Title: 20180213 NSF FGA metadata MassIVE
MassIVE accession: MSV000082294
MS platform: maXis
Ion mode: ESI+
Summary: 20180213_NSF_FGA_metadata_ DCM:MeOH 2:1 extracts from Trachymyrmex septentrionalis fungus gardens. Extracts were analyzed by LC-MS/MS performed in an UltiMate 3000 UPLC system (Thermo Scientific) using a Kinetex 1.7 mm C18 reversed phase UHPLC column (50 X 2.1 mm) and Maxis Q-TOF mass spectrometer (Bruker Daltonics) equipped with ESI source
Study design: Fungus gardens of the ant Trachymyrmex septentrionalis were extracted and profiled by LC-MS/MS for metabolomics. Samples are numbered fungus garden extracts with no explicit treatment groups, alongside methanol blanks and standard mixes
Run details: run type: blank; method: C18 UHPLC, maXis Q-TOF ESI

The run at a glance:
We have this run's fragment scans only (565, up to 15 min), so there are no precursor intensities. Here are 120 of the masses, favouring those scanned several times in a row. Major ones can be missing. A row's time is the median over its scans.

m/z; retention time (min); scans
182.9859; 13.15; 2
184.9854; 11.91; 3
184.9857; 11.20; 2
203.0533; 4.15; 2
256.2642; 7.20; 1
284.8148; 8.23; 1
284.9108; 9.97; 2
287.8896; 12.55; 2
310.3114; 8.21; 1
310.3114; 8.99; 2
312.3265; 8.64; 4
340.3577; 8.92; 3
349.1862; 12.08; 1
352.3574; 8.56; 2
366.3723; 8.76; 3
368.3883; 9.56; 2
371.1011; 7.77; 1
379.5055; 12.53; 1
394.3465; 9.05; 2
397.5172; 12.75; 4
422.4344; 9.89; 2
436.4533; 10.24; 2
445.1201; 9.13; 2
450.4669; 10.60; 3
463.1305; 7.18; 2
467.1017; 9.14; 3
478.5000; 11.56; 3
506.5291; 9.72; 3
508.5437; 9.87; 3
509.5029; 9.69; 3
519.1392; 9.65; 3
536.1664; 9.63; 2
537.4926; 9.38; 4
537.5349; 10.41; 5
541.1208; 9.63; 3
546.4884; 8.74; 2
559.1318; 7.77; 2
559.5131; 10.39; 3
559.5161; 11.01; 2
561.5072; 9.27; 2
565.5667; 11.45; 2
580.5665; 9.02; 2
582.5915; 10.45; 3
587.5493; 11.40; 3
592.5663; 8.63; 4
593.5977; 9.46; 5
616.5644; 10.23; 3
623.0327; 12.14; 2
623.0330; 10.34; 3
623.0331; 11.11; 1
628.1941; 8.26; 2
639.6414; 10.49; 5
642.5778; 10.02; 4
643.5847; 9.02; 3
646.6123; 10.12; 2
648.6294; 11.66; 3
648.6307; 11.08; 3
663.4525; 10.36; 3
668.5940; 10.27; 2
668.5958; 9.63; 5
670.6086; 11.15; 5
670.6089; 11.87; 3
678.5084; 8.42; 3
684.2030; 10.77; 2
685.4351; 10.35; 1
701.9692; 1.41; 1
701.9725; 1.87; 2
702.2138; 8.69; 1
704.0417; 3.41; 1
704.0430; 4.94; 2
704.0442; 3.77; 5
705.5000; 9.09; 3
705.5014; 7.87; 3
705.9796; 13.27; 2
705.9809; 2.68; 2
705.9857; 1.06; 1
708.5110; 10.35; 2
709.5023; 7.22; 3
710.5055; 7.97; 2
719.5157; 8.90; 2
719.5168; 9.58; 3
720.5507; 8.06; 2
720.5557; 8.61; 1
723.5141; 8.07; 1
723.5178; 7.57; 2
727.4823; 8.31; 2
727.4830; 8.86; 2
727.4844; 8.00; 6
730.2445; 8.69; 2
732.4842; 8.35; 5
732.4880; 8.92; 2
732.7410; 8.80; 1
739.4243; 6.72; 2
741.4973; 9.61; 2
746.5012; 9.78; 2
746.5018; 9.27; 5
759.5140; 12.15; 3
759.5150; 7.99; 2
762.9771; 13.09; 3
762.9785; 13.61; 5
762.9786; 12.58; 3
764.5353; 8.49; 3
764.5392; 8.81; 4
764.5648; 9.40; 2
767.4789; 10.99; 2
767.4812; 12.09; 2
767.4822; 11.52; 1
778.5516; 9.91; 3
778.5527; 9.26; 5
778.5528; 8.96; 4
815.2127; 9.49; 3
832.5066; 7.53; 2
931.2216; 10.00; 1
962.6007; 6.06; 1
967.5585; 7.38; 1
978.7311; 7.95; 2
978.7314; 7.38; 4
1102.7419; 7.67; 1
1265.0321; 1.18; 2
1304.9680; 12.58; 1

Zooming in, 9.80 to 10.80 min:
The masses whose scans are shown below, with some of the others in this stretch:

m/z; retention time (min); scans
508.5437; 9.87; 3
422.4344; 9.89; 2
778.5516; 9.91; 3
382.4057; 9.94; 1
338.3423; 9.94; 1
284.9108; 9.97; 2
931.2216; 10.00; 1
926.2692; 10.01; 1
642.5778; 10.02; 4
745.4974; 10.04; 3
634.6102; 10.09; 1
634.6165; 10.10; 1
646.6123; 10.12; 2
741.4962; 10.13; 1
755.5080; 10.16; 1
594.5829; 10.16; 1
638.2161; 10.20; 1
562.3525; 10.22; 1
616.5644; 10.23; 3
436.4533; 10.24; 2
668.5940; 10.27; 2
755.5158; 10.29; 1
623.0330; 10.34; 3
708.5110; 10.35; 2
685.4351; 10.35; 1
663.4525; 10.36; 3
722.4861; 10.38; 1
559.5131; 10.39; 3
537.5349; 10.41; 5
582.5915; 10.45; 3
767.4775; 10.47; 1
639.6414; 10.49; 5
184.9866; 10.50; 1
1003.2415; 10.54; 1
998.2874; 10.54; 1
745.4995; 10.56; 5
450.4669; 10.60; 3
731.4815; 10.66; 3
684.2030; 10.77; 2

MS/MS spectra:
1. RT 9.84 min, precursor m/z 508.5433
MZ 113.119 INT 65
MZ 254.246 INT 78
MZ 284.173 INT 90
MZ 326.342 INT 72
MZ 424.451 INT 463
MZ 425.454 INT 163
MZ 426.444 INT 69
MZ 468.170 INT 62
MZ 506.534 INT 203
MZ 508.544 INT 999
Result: Ion formula probably C34H70NO+.

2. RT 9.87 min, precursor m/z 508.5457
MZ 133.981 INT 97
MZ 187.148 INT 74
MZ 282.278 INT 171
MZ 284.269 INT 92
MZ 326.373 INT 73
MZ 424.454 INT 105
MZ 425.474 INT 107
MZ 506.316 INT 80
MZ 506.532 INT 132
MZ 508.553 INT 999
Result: Candidate ion formulas, none certain: C34H70NO+ 0.33.

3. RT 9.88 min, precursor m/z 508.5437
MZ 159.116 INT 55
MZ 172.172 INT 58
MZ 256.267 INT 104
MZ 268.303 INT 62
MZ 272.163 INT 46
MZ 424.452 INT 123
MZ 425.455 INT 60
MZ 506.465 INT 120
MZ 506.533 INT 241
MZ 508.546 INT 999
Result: Ion formula probably C34H70NO+.

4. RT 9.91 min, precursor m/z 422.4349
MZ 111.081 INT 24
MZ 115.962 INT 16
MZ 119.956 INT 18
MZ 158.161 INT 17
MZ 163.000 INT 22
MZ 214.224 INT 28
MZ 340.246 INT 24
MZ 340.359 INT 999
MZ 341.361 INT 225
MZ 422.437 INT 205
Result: Ion C28H56NO+, likely [M+H]+ of C28H55NO; structure open. This scan alone may not settle the call. Confidence 0.70.
Chance of each structure for C28H55NO [M+H]+: N-cyclohexyldocosanamide, CCCCCCCCCCCCCCCCCCCCCC(=O)NC1CCCCC1, p=0.28; other, p=0.72
Annotated peaks: 340.359 = C22H46NO+ loss of C6H10; 422.437 = C28H56NO+ precursor

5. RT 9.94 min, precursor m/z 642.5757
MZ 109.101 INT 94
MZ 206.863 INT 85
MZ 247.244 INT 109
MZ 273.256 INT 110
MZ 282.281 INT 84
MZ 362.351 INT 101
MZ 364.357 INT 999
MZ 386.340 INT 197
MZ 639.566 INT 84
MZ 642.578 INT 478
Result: Candidate ion formulas, none certain: C37H76N3O5+ 0.15. Fragments with one fitting formula: 109.101 C8H13+.

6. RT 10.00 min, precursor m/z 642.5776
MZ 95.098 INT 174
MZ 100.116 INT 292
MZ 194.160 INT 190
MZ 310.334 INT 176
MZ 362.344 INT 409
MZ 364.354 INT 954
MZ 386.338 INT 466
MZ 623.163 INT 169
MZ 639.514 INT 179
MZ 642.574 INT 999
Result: Candidate ion formulas, none certain: C42H76NO3+ 0.15.

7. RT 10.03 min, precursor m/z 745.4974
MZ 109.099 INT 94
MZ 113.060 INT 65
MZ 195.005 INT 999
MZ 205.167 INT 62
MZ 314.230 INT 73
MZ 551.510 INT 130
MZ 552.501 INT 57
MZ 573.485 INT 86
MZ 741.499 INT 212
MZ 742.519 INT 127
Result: Ion C38H75NaO10P+, likely [M+Na]+ of C38H75O10P; structure open. Confidence 0.81. Likely class: Glycerophospholipids.
Annotated peaks: 113.060 = C6H9O2+

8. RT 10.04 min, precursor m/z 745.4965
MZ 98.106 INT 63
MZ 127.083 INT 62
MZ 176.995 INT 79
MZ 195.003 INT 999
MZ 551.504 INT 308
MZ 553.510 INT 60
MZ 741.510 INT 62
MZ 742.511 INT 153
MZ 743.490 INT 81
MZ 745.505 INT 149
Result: Ion C38H75NaO10P+, likely [M+Na]+ of C38H75O10P; structure open. Confidence 0.90.
Annotated peaks: 195.003 = C3H9NaO6P+; 745.505 = C38H75NaO10P+ precursor

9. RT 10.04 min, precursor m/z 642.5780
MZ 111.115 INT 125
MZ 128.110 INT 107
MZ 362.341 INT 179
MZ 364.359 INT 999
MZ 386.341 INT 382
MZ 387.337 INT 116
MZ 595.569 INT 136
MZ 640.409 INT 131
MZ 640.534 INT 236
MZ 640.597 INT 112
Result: Candidate ion formulas, none certain: C42H76NO3+ 0.15.

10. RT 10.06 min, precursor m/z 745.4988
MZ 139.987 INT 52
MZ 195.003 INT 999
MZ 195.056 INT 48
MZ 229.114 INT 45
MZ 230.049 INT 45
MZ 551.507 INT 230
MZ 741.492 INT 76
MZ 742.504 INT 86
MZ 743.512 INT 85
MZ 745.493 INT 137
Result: Ion C38H75NaO10P+, likely [M+Na]+ of C38H75O10P; structure open. Confidence 0.77.
Annotated peaks: 195.003 = C3H9NaO6P+; 745.493 = C38H75NaO10P+ precursor

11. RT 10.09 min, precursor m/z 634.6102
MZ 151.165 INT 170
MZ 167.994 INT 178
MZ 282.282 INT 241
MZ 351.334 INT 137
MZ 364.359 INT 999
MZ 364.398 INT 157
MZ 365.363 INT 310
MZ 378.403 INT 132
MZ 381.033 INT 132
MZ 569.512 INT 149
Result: Candidate ion formulas, none certain: C41H80NO3+ 0.08.

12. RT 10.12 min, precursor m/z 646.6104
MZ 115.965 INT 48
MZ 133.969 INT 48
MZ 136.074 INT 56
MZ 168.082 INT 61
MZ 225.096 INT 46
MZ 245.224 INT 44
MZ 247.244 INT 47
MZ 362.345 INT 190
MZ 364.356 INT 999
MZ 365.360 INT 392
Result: A weak lead: Cer 42:3;O2, C42H79NO3, [M+H]+. Confidence 0.57.
Annotated peaks: 245.224 = C18H29+; 364.356 = C24H46NO+

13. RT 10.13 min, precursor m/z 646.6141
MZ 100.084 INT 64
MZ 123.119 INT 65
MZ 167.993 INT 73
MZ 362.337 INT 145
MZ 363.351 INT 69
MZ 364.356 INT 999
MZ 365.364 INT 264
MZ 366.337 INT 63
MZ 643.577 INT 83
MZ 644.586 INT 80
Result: Ion formula probably C42H80NO3+. Confidence 0.54.
Annotated peaks: 364.356 = C24H46NO+; 366.337 = C23H44NO2+

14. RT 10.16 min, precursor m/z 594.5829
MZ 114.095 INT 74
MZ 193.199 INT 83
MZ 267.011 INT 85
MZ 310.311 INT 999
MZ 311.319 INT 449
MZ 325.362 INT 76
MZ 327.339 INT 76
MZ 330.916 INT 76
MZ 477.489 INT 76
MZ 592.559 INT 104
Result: Ion formula probably C38H76NO3+. Confidence 0.55.
Chance of each structure for C38H75NO3 [M+H]+: 2-(octadecanoylamino)ethyl octadecanoate, CCCCCCCCCCCCCCCCCC(=O)NCCOC(=O)CCCCCCCCCCCCCCCCC, p=0.15; other, p=0.85
Annotated peaks: 310.311 = C20H40NO+

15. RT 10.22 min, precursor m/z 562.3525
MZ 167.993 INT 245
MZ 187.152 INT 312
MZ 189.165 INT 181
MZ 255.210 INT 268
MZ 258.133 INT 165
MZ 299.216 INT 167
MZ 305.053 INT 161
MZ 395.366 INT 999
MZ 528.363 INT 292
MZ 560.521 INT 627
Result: Losses from the precursor: H2S to 528.363.

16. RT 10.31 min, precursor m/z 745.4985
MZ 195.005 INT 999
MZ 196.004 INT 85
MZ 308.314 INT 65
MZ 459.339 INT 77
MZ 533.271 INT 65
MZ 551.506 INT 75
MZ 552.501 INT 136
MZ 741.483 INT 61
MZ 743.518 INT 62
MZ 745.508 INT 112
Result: Ion formula probably C38H75NaO10P+.
Annotated peaks: 551.506 = C35H67O4+

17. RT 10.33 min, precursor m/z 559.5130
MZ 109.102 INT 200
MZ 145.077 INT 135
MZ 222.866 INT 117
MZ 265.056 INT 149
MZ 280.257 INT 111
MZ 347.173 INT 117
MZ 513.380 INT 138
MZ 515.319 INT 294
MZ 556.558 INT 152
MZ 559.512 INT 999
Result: Ion formula probably C34H68N2NaO2+. This ion alone may not settle the call.

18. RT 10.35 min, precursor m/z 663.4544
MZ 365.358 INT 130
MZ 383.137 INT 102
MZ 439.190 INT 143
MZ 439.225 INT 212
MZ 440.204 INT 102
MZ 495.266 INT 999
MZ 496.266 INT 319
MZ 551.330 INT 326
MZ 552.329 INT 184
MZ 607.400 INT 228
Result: Ion C42H64O4P+, likely [M+H]+ of C42H63O4P; structure open. Confidence 0.82.
Chance of each structure for C42H63O4P [M+H]+: Tris(2,4-di-tert-butylphenyl)phosphate, CC(C)(C)c1ccc(OP(=O)(Oc2ccc(C(C)(C)C)cc2C(C)(C)C)Oc2ccc(C(C)(C)C)cc2C(C)(C)C)c(C(C)(C)C)c1, p=0.21; other, p=0.79
Annotated peaks: 383.137 = C22H24O4P+; 495.266 = C30H40O4P+; 551.330 = C34H48O4P+

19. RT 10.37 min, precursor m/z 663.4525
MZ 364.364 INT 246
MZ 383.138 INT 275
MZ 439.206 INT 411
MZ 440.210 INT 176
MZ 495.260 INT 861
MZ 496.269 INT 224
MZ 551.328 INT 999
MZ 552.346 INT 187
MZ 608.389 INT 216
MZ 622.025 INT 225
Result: Ion C42H64O4P+, likely [M+H]+ of C42H63O4P; structure open. Some main peaks are unassigned, so the spectrum may be mixed.

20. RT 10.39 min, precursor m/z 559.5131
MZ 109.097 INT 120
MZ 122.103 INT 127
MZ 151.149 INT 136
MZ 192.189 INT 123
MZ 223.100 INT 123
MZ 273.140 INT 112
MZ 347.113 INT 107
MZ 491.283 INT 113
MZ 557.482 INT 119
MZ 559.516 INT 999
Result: Ion formula probably C34H68N2NaO2+. This ion alone may not settle the call.

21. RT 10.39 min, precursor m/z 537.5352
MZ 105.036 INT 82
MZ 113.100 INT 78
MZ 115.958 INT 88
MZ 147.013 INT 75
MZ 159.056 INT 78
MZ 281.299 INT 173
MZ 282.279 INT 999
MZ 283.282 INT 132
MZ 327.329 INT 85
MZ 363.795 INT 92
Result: Ion formula probably C34H69N2O2+. Confidence 0.57.
Chance of each structure for C34H68N2O2 [M+H]+: N-[2-(hexadecanoylamino)ethyl]hexadecanamide, CCCCCCCCCCCCCCCC(=O)NCCNC(=O)CCCCCCCCCCCCCCC, p=0.38; other, p=0.62
Annotated peaks: 282.279 = C18H36NO+

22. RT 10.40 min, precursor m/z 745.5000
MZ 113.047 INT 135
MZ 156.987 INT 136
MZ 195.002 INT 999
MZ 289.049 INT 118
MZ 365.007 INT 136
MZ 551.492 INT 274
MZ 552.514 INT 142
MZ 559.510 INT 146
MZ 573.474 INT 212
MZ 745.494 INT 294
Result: Ion formula probably C38H75NaO10P+.
Annotated peaks: 195.002 = C3H9NaO6P+; 559.510 = C37H67O3+; 745.494 = C38H75NaO10P+ precursor

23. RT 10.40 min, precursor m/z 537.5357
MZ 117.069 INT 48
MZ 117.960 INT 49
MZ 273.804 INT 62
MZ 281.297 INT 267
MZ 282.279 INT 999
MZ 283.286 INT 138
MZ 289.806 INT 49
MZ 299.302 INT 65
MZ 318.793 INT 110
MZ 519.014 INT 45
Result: [M+H]+ of C34H68N2O2; a weak lead is N-[2-(hexadecanoylamino)ethyl]hexadecanamide, CCCCCCCCCCCCCCCC(=O)NCCNC(=O)CCCCCCCCCCCCCCC or something close to it. Confidence 0.58.
Annotated peaks: 117.069 = C9H9+; 281.297 = C18H37N2+; 282.279 = C18H36NO+

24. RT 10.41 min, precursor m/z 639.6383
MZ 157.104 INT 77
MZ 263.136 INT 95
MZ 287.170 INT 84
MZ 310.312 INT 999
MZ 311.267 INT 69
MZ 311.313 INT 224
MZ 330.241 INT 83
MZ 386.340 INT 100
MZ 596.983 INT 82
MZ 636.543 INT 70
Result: A weak lead: Cer 40:1;O2, C40H79NO3, [M+NH4]+. Confidence 0.57.
Annotated peaks: 310.312 = C20H40NO+; 311.267 = C18H35N2O2+

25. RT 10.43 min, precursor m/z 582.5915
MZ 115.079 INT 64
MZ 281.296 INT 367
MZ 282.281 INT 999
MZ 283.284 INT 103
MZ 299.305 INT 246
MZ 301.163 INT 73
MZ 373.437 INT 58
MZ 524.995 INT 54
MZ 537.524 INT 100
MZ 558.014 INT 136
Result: Ion formula probably C36H76N3O2+. This scan alone may not settle the call.

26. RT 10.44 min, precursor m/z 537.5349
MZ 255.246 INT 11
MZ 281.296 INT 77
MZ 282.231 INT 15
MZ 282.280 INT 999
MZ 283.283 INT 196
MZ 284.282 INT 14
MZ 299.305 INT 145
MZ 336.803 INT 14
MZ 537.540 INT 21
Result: [M+H]+ of C34H68N2O2; a weak lead is N-[2-(hexadecanoylamino)ethyl]hexadecanamide, CCCCCCCCCCCCCCCC(=O)NCCNC(=O)CCCCCCCCCCCCCCC or something close to it. Confidence 0.68. Likely class: Fatty Acyls.
Annotated peaks: 281.296 = C18H37N2+; 282.280 = C18H36NO+; 299.305 = C18H39N2O+; 537.540 = C34H69N2O2+ precursor

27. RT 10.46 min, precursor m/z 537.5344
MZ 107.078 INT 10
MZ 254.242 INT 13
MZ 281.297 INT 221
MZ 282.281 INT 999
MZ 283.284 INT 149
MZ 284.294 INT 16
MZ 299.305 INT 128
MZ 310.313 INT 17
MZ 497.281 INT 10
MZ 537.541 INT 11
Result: [M+H]+ of C34H68N2O2; a weak lead is N-[2-(hexadecanoylamino)ethyl]hexadecanamide, CCCCCCCCCCCCCCCC(=O)NCCNC(=O)CCCCCCCCCCCCCCC or something close to it. Confidence 0.68.
Annotated peaks: 281.297 = C18H37N2+; 282.281 = C18H36NO+; 299.305 = C18H39N2O+

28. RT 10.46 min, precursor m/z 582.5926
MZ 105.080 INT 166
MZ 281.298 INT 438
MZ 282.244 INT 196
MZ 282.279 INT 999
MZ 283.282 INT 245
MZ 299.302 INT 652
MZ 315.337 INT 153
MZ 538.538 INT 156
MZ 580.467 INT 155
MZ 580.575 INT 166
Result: Ion formula probably C36H76N3O2+. Some main peaks are unassigned, so the spectrum may be mixed.

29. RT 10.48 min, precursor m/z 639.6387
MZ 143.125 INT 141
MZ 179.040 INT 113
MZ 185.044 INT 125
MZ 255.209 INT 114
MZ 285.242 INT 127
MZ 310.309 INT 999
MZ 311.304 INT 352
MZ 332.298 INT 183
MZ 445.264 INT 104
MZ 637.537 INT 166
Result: A weak lead: Cer 40:1;O2, C40H79NO3, [M+NH4]+. Confidence 0.57.
Annotated peaks: 255.209 = C19H27+; 285.242 = C17H33O3+; 310.309 = C20H40NO+; 311.304 = C19H39N2O+

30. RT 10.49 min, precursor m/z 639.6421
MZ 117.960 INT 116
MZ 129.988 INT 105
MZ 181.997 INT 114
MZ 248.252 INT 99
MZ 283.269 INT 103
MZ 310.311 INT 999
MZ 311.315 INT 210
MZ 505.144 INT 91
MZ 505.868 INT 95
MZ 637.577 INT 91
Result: Candidate ion formulas, none certain: C40H83N2O3+ 0.08.

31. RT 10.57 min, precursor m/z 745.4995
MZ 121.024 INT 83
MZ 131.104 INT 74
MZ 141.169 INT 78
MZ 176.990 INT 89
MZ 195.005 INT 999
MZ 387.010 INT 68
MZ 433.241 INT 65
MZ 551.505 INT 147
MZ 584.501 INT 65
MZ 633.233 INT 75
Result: Ion formula probably C38H75NaO10P+.
Annotated peaks: 551.505 = C35H67O4+

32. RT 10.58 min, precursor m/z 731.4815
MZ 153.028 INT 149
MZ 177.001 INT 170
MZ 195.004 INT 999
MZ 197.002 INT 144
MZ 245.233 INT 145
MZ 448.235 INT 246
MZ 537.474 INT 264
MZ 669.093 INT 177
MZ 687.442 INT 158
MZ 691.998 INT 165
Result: Ion formula probably C37H73NaO10P+. This scan alone may not settle the call.

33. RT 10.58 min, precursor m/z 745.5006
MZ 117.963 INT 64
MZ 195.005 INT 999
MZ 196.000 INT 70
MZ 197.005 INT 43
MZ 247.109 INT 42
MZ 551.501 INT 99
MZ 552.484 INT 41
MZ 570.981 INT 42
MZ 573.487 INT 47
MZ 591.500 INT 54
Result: Ion C38H75NaO10P+, likely [M+Na]+ of C38H75O10P; structure open. Confidence 0.90.
Annotated peaks: 591.500 = C37H67O5+

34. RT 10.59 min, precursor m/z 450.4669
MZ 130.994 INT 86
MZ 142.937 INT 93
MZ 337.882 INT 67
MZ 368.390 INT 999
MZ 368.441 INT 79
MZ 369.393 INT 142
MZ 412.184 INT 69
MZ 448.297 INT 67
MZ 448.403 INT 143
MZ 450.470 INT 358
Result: Ion formula probably C30H60NO+. This scan alone may not settle the call. Confidence 0.88.
Annotated peaks: 368.390 = C24H50NO+ loss of C6H10; 450.470 = C30H60NO+ precursor

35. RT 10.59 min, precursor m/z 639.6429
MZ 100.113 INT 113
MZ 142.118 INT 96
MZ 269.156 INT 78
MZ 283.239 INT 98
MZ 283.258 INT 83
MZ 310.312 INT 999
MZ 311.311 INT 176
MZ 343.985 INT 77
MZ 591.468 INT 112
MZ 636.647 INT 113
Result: Candidate ion formulas, none certain: C40H83N2O3+ 0.11. Fragments with one fitting formula: 100.113 C6H14N+.

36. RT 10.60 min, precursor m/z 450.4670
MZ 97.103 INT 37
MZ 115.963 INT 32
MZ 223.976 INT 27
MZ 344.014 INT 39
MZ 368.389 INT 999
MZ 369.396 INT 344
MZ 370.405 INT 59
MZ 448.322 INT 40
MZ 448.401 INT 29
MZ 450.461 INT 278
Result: Composition C30H60NO+; not identified further. Confidence 0.90.
Chance of each structure for C30H59NO [M+H]+: CCCCCCCCCCCCCCCCCCCCCCCC(=O)NC1CCCCC1 (in silico), p=0.10; other, p=0.90
Annotated peaks: 368.389 = C24H50NO+ loss of C6H10; 370.405 = C24H52NO+ loss of C6H8; 450.461 = C30H60NO+ precursor

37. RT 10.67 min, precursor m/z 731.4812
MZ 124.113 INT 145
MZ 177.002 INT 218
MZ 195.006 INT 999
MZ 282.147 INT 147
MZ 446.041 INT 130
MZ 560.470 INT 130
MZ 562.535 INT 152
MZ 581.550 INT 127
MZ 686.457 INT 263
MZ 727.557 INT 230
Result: Ion formula probably C37H73NaO10P+. This scan alone may not settle the call.

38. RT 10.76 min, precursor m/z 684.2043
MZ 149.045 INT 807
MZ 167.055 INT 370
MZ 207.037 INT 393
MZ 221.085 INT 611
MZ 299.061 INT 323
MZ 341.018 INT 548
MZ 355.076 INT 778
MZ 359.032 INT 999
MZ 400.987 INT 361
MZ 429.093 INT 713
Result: Reads as siloxane background ion. This scan alone may not settle the call. Confidence 0.93.

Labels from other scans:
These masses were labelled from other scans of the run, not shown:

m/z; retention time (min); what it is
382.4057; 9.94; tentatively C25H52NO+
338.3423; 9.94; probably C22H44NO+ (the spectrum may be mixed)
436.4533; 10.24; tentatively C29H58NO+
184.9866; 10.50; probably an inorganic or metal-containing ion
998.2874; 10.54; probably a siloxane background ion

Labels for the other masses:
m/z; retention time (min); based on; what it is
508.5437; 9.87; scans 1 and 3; tentatively C34H70NO+
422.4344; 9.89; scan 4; probably C28H55NO [M+H]+
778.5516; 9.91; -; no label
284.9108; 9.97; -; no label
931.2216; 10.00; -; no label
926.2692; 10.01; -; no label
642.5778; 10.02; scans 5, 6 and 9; no label
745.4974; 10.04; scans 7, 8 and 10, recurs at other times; probably C38H75O10P [M+Na]+ (perhaps background, or a peak's tail)
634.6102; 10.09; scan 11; no label
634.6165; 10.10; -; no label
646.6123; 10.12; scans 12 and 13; tentatively Cer 42:3;O2, C42H79NO3 [M+H]+
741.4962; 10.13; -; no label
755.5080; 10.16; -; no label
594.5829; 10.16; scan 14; tentatively C38H76NO3+
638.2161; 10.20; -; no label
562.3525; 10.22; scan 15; no label
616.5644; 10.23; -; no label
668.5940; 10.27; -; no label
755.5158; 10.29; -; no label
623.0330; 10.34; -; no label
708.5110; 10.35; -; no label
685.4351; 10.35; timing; probably [M+Na]+ of the molecule that gives 663.4525 (C42H63O4P)
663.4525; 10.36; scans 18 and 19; probably C42H63O4P [M+H]+
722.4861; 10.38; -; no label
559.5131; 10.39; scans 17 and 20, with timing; probably [M+Na]+ of the molecule that gives 537.5349 (tentatively N-[2-(hexadecanoylamino)ethyl]hexadecanamide or an isomer), usually a lab contaminant
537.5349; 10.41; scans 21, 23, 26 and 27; tentatively N-[2-(hexadecanoylamino)ethyl]hexadecanamide or an isomer, C34H68N2O2 [M+H]+, usually a lab contaminant
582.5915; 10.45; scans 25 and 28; tentatively C36H76N3O2+
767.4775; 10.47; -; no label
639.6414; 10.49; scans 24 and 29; tentatively Cer 40:1;O2, C40H79NO3 [M+NH4]+
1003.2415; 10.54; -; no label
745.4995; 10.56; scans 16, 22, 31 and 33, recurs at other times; probably C38H75O10P [M+Na]+ (perhaps background, or a peak's tail)
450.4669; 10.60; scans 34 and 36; tentatively C30H60NO+
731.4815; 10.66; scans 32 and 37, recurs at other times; tentatively C37H73NaO10P+ (perhaps background, or a peak's tail)
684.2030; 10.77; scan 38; probably a siloxane background ion

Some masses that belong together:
- At 10.36 min, 2 masses probably come from one molecule, C42H63O4P: 663.4525 [M+H]+ and 685.4351 [M+Na]+.
- At 10.41 min, 2 masses probably come from one molecule, tentatively N-[2-(hexadecanoylamino)ethyl]hexadecanamide or an isomer (C34H68N2O2), usually a lab contaminant: 537.5349 [M+H]+ and 559.5131 [M+Na]+.